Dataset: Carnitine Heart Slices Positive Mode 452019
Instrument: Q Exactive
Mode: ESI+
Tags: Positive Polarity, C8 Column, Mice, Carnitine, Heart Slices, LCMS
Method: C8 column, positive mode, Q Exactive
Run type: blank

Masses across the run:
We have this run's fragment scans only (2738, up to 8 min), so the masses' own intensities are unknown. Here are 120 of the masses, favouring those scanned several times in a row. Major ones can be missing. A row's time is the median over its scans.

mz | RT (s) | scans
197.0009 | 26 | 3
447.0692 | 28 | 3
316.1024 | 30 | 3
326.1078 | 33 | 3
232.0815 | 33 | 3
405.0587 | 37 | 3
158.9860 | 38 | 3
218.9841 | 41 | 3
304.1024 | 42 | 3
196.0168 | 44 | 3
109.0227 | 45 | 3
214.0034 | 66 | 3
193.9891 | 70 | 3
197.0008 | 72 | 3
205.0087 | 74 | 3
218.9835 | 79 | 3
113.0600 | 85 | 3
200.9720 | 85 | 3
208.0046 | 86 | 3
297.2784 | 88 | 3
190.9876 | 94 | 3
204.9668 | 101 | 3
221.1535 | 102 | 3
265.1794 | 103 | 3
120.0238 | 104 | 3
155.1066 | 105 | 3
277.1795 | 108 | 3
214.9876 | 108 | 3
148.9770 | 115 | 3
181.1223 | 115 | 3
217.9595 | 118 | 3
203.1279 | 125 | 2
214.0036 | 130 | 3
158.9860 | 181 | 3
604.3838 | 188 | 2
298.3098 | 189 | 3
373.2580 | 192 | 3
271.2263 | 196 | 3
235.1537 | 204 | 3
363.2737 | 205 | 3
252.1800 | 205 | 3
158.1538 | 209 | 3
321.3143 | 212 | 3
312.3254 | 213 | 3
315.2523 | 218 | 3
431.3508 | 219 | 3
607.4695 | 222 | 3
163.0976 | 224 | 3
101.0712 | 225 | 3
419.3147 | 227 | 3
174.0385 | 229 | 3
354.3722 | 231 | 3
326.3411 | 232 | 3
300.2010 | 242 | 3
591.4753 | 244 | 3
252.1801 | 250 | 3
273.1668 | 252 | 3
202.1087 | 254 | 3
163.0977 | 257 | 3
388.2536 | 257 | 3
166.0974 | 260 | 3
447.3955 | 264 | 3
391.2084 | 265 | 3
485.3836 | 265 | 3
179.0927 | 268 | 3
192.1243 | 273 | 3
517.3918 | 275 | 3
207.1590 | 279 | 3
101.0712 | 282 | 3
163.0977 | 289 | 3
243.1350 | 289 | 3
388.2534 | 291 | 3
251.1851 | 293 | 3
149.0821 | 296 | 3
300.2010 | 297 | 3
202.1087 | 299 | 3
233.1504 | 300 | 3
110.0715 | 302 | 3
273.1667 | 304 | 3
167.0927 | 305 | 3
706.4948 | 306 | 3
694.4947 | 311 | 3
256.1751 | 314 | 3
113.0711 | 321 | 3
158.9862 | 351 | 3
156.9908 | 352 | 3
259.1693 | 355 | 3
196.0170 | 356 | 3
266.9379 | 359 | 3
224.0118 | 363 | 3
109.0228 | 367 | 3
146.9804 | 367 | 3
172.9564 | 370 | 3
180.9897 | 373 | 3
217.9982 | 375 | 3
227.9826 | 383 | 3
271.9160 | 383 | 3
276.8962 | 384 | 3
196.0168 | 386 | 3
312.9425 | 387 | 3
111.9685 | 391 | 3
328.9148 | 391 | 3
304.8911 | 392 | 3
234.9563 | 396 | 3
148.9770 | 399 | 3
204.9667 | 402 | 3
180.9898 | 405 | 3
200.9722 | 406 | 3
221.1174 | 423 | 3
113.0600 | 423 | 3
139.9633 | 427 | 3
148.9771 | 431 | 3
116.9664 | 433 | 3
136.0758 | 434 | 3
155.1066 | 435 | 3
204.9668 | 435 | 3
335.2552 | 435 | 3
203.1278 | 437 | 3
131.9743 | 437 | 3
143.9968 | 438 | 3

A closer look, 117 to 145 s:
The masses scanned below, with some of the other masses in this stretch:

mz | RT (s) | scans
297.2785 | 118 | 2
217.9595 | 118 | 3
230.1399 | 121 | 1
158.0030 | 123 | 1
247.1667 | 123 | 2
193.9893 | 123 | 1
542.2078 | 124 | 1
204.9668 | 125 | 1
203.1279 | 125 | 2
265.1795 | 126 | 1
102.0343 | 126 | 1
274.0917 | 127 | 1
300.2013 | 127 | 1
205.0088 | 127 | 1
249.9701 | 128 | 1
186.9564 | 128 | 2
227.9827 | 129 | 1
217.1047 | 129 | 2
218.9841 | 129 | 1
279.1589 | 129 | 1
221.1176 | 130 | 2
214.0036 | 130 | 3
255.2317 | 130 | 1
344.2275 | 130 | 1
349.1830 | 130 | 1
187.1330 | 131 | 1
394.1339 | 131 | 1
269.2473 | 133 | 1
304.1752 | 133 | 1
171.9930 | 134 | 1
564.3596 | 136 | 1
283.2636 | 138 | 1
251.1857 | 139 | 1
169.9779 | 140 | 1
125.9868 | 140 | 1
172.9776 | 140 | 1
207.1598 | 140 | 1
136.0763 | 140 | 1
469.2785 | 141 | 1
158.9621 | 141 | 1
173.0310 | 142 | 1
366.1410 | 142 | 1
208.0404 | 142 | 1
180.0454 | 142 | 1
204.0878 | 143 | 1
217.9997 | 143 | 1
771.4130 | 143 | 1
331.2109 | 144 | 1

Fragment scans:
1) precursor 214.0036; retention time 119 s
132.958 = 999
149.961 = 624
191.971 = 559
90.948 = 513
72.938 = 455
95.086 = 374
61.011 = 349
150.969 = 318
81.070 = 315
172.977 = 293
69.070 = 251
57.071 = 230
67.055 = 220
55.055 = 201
Likely inorganic or metal-containing ion.

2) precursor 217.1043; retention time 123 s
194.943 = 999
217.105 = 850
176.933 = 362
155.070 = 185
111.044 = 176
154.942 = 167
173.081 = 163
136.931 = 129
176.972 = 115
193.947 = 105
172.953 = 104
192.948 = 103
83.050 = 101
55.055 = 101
Ion formula probably C8H18NaO5+. This spectrum alone may not be enough to confirm it. Some main peaks are unassigned, so the spectrum may be mixed.

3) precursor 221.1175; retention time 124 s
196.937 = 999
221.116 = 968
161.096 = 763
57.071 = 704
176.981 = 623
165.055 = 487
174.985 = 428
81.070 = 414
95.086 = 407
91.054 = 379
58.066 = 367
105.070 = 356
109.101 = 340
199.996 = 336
C13H17O3+; most likely C13H16O3 as [M+H]+. No structure assigned.
Annotated peaks:
  57.071 C4H9+
  81.070 C6H9+
  91.054 C7H7+
  95.086 C7H11+
  105.070 C8H9+
  109.101 C8H13+
  161.096 C11H13O+ (loss of C2H4O2)
  165.055 C9H9O3+ (loss of C4H8)
  221.116 C13H17O3+ precursor

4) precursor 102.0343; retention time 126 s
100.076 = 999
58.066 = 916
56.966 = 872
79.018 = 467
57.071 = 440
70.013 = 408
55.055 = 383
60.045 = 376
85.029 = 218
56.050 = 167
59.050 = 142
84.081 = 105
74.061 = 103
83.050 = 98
Unknown.

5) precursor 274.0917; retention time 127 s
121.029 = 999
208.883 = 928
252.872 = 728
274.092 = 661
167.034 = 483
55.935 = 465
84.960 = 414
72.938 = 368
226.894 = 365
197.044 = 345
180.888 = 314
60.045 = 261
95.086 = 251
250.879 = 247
Tentatively 5-N-Acetyl-2-deoxy-2,3-didehydro-neuraminic acid, CC(=O)NC1C(O)C=C(C(=O)O)OC1C(O)C(O)CO or a related isomer (C11H17NO8, [M+H-H2O]+).
Annotated peaks:
  60.045 C2H6NO+
  95.086 C7H11+
  121.029 C7H5O2+
  167.034 C8H7O4+
  197.044 C9H9O5+ (loss of C2H7NO2)
  274.092 C11H16NO7+ precursor
Ranked candidates:
  5-N-Acetyl-2-deoxy-2,3-didehydro-neuraminic acid, CC(=O)NC1C(O)C=C(C(=O)O)OC1C(O)C(O)CO as [M+H-H2O]+ (0.29)
  CC1=NC2C(C=C(C(=O)O)OC2C(O)C(O)CO)O1 as [M+H]+ (0.05)
  CC(=O)NC1C2CC(O)(OC1C(O)C(O)CO)C(=O)O2 as [M+H-H2O]+ (0.05)
  something else (0.61)

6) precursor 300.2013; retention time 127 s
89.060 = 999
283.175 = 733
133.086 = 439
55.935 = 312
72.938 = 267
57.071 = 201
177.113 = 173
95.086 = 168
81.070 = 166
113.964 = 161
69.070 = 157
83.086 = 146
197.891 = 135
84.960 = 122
Ion formula probably C12H30NO7+.
Annotated peaks:
  57.071 C4H9+
  69.070 C5H9+
  81.070 C6H9+
  83.086 C6H11+
  89.060 C4H9O2+
  95.086 C7H11+
  133.086 C6H13O3+
  283.175 C12H27O7+ (loss of NH3)
Ranked candidates for C12H26O7 [M+NH4]+:
  Hexaethylene glycol, OCCOCCOCCOCCOCCOCCO (0.35)
  COC(COCCOCCOCC(OC)OC)OC (0.03)
  something else (0.62)

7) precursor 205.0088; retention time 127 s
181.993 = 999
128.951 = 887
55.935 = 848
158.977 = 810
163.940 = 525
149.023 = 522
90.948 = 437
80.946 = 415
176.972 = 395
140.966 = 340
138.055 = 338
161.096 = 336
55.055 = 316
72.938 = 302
No confident match or formula.

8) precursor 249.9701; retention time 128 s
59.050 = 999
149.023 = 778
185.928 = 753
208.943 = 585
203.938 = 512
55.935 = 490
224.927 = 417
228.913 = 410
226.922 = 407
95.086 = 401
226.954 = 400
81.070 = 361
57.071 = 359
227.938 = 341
Unknown.

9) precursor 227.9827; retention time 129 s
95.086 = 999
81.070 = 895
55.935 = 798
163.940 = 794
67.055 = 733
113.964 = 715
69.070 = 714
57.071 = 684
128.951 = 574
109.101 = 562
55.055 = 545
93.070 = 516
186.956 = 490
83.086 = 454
Likely iron adduct ion: FeC6H8N2O4+. This scan alone may not settle the call.

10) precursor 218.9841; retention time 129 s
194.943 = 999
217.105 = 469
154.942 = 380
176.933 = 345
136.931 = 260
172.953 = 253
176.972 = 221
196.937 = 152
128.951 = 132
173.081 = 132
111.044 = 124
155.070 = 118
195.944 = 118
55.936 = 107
Likely inorganic or metal-containing ion. This scan alone may not settle the call.

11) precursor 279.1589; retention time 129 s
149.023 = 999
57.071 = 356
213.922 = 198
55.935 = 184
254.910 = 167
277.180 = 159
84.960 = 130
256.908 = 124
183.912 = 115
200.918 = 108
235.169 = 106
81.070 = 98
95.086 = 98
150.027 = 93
Ion formula C16H23O4+; adduct and structure open.
Annotated peaks:
  57.071 C4H9+
  81.070 C6H9+
  95.086 C7H11+
  149.023 C8H5O3+
  235.169 C15H23O2+ (loss of CO2)
Ranked candidates for C16H22O4 [M+H]+:
  Diisobutyl phthalate, CC(C)COC(=O)c1ccccc1C(=O)OCC(C)C (0.07)
  Dibutyl phthalate, CCCCOC(=O)c1ccccc1C(=O)OCCCC (0.05)
  Octyl hydrogen phthalate, CCCCCCCCOC(=O)c1ccccc1C(=O)O (0.04)
  something else (0.84)

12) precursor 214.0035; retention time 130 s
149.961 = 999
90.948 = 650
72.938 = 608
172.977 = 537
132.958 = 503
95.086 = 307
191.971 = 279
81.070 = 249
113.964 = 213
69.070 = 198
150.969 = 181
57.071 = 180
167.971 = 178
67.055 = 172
Likely iron adduct ion: FeC6H10N2O3+.

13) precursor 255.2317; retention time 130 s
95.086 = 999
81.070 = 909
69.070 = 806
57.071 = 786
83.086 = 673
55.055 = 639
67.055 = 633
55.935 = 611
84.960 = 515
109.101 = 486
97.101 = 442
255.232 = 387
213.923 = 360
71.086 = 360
Ion formula C16H31O2+; adduct and structure open.
Annotated peaks:
  55.055 C4H7+
  57.071 C4H9+
  67.055 C5H7+
  69.070 C5H9+
  71.086 C5H11+
  81.070 C6H9+
  83.086 C6H11+
  95.086 C7H11+
  97.101 C7H13+
  109.101 C8H13+
  255.232 C16H31O2+ precursor

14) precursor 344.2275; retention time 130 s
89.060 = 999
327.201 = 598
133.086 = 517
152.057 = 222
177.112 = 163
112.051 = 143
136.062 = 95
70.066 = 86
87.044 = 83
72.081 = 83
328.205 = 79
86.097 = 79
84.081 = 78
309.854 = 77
[M+NH4]+ of C14H30O8; best candidate, uncertain: heptaethylene glycol, OCCOCCOCCOCCOCCOCCOCCO.
Annotated peaks:
  87.044 C4H7O2+
  89.060 C4H9O2+
  133.086 C6H13O3+
  177.112 C8H17O4+
  327.201 C14H31O8+ (loss of NH3)
Ranked candidates for C14H30O8 [M+NH4]+:
  heptaethylene glycol, OCCOCCOCCOCCOCCOCCOCCO (0.69)
  something else (0.31)

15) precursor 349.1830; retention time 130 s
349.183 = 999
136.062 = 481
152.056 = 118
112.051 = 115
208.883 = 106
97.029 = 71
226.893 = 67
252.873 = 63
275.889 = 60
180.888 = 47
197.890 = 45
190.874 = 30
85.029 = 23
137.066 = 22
Ion formula probably C14H30NaO8+. Another ion of the same compound would help confirm this.

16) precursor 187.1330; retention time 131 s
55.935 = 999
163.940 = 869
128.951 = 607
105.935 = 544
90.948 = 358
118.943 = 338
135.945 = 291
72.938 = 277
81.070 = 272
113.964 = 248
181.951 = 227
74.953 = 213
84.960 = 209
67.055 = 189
Likely inorganic or metal-containing ion.

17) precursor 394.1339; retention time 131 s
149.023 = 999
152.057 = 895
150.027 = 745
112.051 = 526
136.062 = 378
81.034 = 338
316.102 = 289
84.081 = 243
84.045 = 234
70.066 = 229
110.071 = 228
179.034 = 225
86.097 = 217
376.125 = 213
C15H24NO11+; most likely C15H23NO11 as [M+H]+. No structure assigned. This scan alone may not settle the call.
Annotated peaks:
  70.066 C4H8N+
  81.034 C5H5O+
  84.045 C4H6NO+
  84.081 C5H10N+
  86.097 C5H12N+
  149.023 C8H5O3+
  152.057 C4H10NO5+
  179.034 C9H7O4+
  376.125 C15H22NO10+ (loss of H2O)

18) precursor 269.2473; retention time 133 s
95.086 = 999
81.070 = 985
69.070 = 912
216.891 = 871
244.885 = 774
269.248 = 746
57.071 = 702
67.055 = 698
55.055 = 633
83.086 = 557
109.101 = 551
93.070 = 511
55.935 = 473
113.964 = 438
Ion formula C17H33O2+; adduct and structure open.
Annotated peaks:
  55.055 C4H7+
  57.071 C4H9+
  67.055 C5H7+
  69.070 C5H9+
  81.070 C6H9+
  83.086 C6H11+
  93.070 C7H9+
  95.086 C7H11+
  109.101 C8H13+
  269.248 C17H33O2+ precursor

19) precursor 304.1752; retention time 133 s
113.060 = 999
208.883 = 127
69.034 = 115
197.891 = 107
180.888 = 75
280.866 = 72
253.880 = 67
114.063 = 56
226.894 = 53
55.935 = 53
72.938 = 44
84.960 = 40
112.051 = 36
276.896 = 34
[M+NH4]+ of C14H22O6, probably C=C(C)C(=O)OCCOCCOCCOC(=O)C(=C)C.
Annotated peaks:
  69.034 C4H5O+ (*C(=O)C(=C)C)
  113.060 C6H9O2+ (*CCOC(=O)C(=C)C)
Ranked candidates for C14H22O6 [M+NH4]+:
  C=C(C)C(=O)OCCOCCOCCOC(=O)C(=C)C (0.72)
  something else (0.28)

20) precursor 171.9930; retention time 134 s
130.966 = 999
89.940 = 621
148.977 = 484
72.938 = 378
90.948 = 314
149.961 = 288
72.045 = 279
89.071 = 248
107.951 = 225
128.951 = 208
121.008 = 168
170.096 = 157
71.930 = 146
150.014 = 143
Likely inorganic or metal-containing ion. This scan alone may not settle the call.

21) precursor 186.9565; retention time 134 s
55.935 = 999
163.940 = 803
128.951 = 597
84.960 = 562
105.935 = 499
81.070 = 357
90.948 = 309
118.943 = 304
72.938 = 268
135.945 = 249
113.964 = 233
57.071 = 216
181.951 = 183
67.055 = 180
Likely inorganic or metal-containing ion.

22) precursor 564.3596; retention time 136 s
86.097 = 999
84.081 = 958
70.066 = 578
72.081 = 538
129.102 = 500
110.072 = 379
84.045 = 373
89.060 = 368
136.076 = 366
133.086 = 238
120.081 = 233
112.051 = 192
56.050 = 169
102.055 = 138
Ion formula C24H54NO13+; adduct and structure open. This scan alone may not settle the call.
Annotated peaks:
  89.060 C4H9O2+
  133.086 C6H13O3+

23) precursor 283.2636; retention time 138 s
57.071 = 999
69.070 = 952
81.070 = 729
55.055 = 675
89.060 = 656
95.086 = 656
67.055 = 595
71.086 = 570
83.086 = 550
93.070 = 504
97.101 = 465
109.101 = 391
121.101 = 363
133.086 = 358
[M+H]+ of C18H34O2. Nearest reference: FA 18:1; the fit is partial. The chain is known only by its carbons and double bonds.
Annotated peaks:
  55.055 C4H7+
  57.071 C4H9+
  67.055 C5H7+
  69.070 C5H9+
  71.086 C5H11+
  81.070 C6H9+
  83.086 C6H11+
  93.070 C7H9+
  95.086 C7H11+
  97.101 C7H13+
  109.101 C8H13+
  121.101 C9H13+

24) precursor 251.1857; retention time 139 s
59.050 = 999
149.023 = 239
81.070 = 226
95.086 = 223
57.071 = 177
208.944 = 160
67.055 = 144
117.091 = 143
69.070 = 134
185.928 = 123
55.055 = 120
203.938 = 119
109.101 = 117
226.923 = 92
C12H27O5+; most likely C12H26O5 as [M+H]+. No structure assigned. Likely class: Organooxygen compounds. This scan alone may not settle the call.
Annotated peaks:
  55.055 C4H7+
  57.071 C4H9+
  59.050 C3H7O+
  67.055 C5H7+
  69.070 C5H9+
  81.070 C6H9+
  95.086 C7H11+
  109.101 C8H13+
  117.091 C6H13O2+
Ranked candidates for C12H26O5 [M+H]+:
  Tetrapropylene glycol, CC(O)COC(C)COC(C)COC(C)CO (0.43)
  CC(O)COCC(C)OC(C)COCC(C)O (0.06)
  1-[2-[2-(2-hydroxypropoxy)propoxy]propoxy]propan-2-ol, CC(O)COCC(C)OCC(C)OCC(C)O (0.05)
  3-[3-[3-(3-hydroxypropoxy)propoxy]propoxy]propan-1-ol, OCCCOCCCOCCCOCCCO (0.03)
  something else (0.43)

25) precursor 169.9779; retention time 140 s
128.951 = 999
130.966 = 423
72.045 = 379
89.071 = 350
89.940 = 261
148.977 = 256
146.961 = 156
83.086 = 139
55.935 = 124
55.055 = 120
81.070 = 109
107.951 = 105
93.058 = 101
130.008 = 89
Likely inorganic or metal-containing ion.

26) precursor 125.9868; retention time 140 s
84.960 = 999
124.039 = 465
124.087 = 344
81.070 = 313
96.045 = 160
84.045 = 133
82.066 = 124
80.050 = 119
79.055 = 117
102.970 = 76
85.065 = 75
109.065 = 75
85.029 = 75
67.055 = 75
No confident match or formula.

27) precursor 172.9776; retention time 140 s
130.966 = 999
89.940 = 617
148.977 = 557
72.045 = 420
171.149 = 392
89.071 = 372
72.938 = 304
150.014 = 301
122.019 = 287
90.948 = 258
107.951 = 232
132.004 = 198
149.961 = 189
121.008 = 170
Likely inorganic or metal-containing ion.

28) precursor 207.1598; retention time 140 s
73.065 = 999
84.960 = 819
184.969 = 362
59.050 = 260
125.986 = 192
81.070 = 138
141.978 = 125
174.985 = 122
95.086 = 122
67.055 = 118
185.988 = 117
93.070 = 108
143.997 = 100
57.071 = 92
C10H23O4+; most likely C10H22O4 as [M+H]+. No structure assigned.
Annotated peaks:
  57.071 C4H9+
  59.050 C3H7O+
  67.055 C5H7+
  73.065 C4H9O+
  81.070 C6H9+
  93.070 C7H9+
  95.086 C7H11+

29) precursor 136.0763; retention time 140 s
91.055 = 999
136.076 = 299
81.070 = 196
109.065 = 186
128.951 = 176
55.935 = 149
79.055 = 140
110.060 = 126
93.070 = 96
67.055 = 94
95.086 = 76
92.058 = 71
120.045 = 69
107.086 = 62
Ion formula C8H10NO+; adduct and structure open.
Annotated peaks:
  67.055 C5H7+ (loss of C3H3NO)
  79.055 C6H7+ (loss of C2H3NO)
  81.070 C6H9+ (loss of C2HNO)
  91.055 C7H7+ (loss of CH3NO)
  93.070 C7H9+ (loss of HNCO)
  109.065 C7H9O+ (loss of HCN)
  110.060 C6H8NO+ (loss of C2H2)
  120.045 C7H6NO+ (loss of CH4)
  136.076 C8H10NO+ precursor

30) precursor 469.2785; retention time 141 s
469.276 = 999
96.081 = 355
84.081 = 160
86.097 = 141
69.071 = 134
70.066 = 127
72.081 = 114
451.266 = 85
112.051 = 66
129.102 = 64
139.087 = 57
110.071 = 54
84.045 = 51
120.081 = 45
[M+H]+ of C21H36N6O6; best candidate, uncertain: O=C(O)CCCCCNc1nc(NCCCCCC(=O)O)nc(NCCCCCC(=O)O)n1.
Annotated peaks:
  69.071 C5H9+
  70.066 C4H8N+
  72.081 C4H10N+
  84.045 C4H6NO+
  84.081 C5H10N+
  86.097 C5H12N+
  96.081 C6H10N+
  110.071 C5H8N3+
  112.051 C4H6N3O+
  120.081 C8H10N+
  129.102 C6H13N2O+
  139.087 C7H11N2O+
  451.266 C21H35N6O5+ (loss of H2O)
  469.276 C21H37N6O6+ precursor
Ranked candidates for C21H36N6O6 [M+H]+:
  O=C(O)CCCCCNc1nc(NCCCCCC(=O)O)nc(NCCCCCC(=O)O)n1 (0.61)
  CCC(CCNc1nc(NCCC(CC)C(=O)O)nc(NCCC(CC)C(=O)O)n1)C(=O)O (0.04)
  something else (0.35)

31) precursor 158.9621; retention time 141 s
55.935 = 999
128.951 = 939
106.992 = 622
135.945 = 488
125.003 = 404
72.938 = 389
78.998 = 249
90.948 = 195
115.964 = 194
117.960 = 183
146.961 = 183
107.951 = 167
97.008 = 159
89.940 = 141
Likely salt cluster ion.

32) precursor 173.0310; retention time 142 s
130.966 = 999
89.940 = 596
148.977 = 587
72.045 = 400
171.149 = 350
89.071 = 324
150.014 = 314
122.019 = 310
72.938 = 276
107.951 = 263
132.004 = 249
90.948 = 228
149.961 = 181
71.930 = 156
Likely inorganic or metal-containing ion.

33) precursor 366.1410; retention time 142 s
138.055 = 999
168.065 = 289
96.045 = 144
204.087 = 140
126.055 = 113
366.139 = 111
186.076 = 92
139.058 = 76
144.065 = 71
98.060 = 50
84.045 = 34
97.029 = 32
[M+H-H2O]+ of C14H25NO11: Gal.beta.1-4GlcNAc, CC(=O)NC1C(O)OC(CO)C(OC2OC(CO)C(O)C(O)C2O)C1O, or an isomer much like it. Likely class: Organooxygen compounds.
Annotated peaks:
  96.045 C5H6NO+
  98.060 C5H8NO+
  126.055 C6H8NO2+
  138.055 C7H8NO2+
  144.065 C6H10NO3+
  168.065 C8H10NO3+
  186.076 C8H12NO4+
  204.087 C8H14NO5+
  366.139 C14H24NO10+ precursor
Ranked candidates for C14H25NO11 [M+H-H2O]+:
  Gal.beta.1-4GlcNAc, CC(=O)NC1C(O)OC(CO)C(OC2OC(CO)C(O)C(O)C2O)C1O (0.32)
  Glycan Lacto-N-biose, CC(=O)NC1C(O)OC(CO)C(O)C1OC1OC(CO)C(O)C(O)C1O (0.06)
  something else (0.62)

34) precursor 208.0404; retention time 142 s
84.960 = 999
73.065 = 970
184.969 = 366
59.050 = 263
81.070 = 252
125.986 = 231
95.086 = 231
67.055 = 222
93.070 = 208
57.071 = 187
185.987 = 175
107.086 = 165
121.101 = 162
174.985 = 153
Small ions: 73.065 C4H9O+, 59.050 C3H7O+, 57.071 C4H9+.

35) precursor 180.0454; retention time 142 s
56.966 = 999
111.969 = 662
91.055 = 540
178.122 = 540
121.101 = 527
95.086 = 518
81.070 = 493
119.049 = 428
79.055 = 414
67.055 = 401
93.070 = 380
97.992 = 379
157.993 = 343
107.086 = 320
Unassigned.

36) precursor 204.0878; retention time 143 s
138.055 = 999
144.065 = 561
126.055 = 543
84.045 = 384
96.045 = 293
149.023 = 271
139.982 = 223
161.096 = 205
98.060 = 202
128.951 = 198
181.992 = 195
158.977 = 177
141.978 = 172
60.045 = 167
Small ions: 144.065 C6H10NO3+, 138.055 C7H8NO2+, 126.055 C6H8NO2+, 98.060 C5H8NO+, 96.045 C5H6NO+, 84.045 C4H6NO+, 60.045 C2H6NO+.

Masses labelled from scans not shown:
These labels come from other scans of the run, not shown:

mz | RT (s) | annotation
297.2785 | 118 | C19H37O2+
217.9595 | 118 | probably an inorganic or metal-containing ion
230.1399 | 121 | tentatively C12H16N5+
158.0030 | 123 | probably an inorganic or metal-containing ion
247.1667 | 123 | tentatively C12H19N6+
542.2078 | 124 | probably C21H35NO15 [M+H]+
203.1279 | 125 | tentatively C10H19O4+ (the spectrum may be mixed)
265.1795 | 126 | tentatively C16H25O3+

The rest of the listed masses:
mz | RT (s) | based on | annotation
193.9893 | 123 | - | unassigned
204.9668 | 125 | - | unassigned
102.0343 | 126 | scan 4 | unassigned
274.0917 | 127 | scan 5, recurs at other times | tentatively 5-N-Acetyl-2-deoxy-2,3-didehydro-neuraminic acid or an isomer, C11H17NO8 [M+H-H2O]+ (perhaps background, or a peak's tail)
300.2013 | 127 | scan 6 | tentatively C12H30NO7+
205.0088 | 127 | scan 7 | unassigned
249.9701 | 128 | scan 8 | unassigned
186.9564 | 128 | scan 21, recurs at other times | probably an inorganic or metal-containing ion (perhaps background, or a peak's tail)
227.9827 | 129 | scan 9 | probably an iron adduct ion
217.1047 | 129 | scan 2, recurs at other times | tentatively C8H18NaO5+ (the spectrum may be mixed) (perhaps background, or a peak's tail)
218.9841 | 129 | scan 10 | probably an inorganic or metal-containing ion
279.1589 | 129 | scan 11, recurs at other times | C16H23O4+ (perhaps background, or a peak's tail)
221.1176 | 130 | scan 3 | probably C13H16O3 [M+H]+
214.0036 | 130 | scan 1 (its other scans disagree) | probably an inorganic or metal-containing ion
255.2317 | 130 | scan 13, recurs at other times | C16H31O2+ (perhaps background, or a peak's tail)
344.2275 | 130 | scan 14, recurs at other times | tentatively heptaethylene glycol, C14H30O8 [M+NH4]+, usually a lab contaminant (perhaps background, or a peak's tail)
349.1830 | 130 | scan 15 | tentatively C14H30NaO8+
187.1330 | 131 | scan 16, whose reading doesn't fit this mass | unassigned
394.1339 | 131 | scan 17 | probably C15H23NO11 [M+H]+
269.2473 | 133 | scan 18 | C17H33O2+
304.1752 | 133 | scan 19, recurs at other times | likely C=C(C)C(=O)OCCOCCOCCOC(=O)C(=C)C, C14H22O6 [M+NH4]+, usually a lab contaminant (perhaps background, or a peak's tail)
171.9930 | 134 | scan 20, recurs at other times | probably an inorganic or metal-containing ion (perhaps background, or a peak's tail)
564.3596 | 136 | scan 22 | probably C24H54NO13+
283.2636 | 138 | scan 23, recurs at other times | tentatively FA 18:1 or an isomer, C18H34O2 [M+H]+ (perhaps background, or a peak's tail)
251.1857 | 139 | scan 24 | probably C12H26O5 [M+H]+
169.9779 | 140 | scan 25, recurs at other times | probably an inorganic or metal-containing ion (perhaps background, or a peak's tail)
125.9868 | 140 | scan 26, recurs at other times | unassigned (perhaps background, or a peak's tail)
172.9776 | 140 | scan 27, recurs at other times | probably an inorganic or metal-containing ion (perhaps background, or a peak's tail)
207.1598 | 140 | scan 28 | probably C10H22O4 [M+H]+
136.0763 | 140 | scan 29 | C8H10NO+
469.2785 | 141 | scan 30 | tentatively O=C(O)CCCCCNc1nc(NCCCCCC(=O)O)nc(NCCCCCC(=O)O)n1, C21H36N6O6 [M+H]+, usually a lab contaminant
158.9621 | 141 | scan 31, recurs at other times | probably a salt cluster ion (perhaps background, or a peak's tail)
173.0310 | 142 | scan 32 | probably an inorganic or metal-containing ion
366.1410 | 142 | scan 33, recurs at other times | Gal.beta.1-4GlcNAc or an isomer, C14H25NO11 [M+H-H2O]+ (perhaps background, or a peak's tail)
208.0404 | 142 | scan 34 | unassigned
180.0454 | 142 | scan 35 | unassigned
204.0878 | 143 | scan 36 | unassigned
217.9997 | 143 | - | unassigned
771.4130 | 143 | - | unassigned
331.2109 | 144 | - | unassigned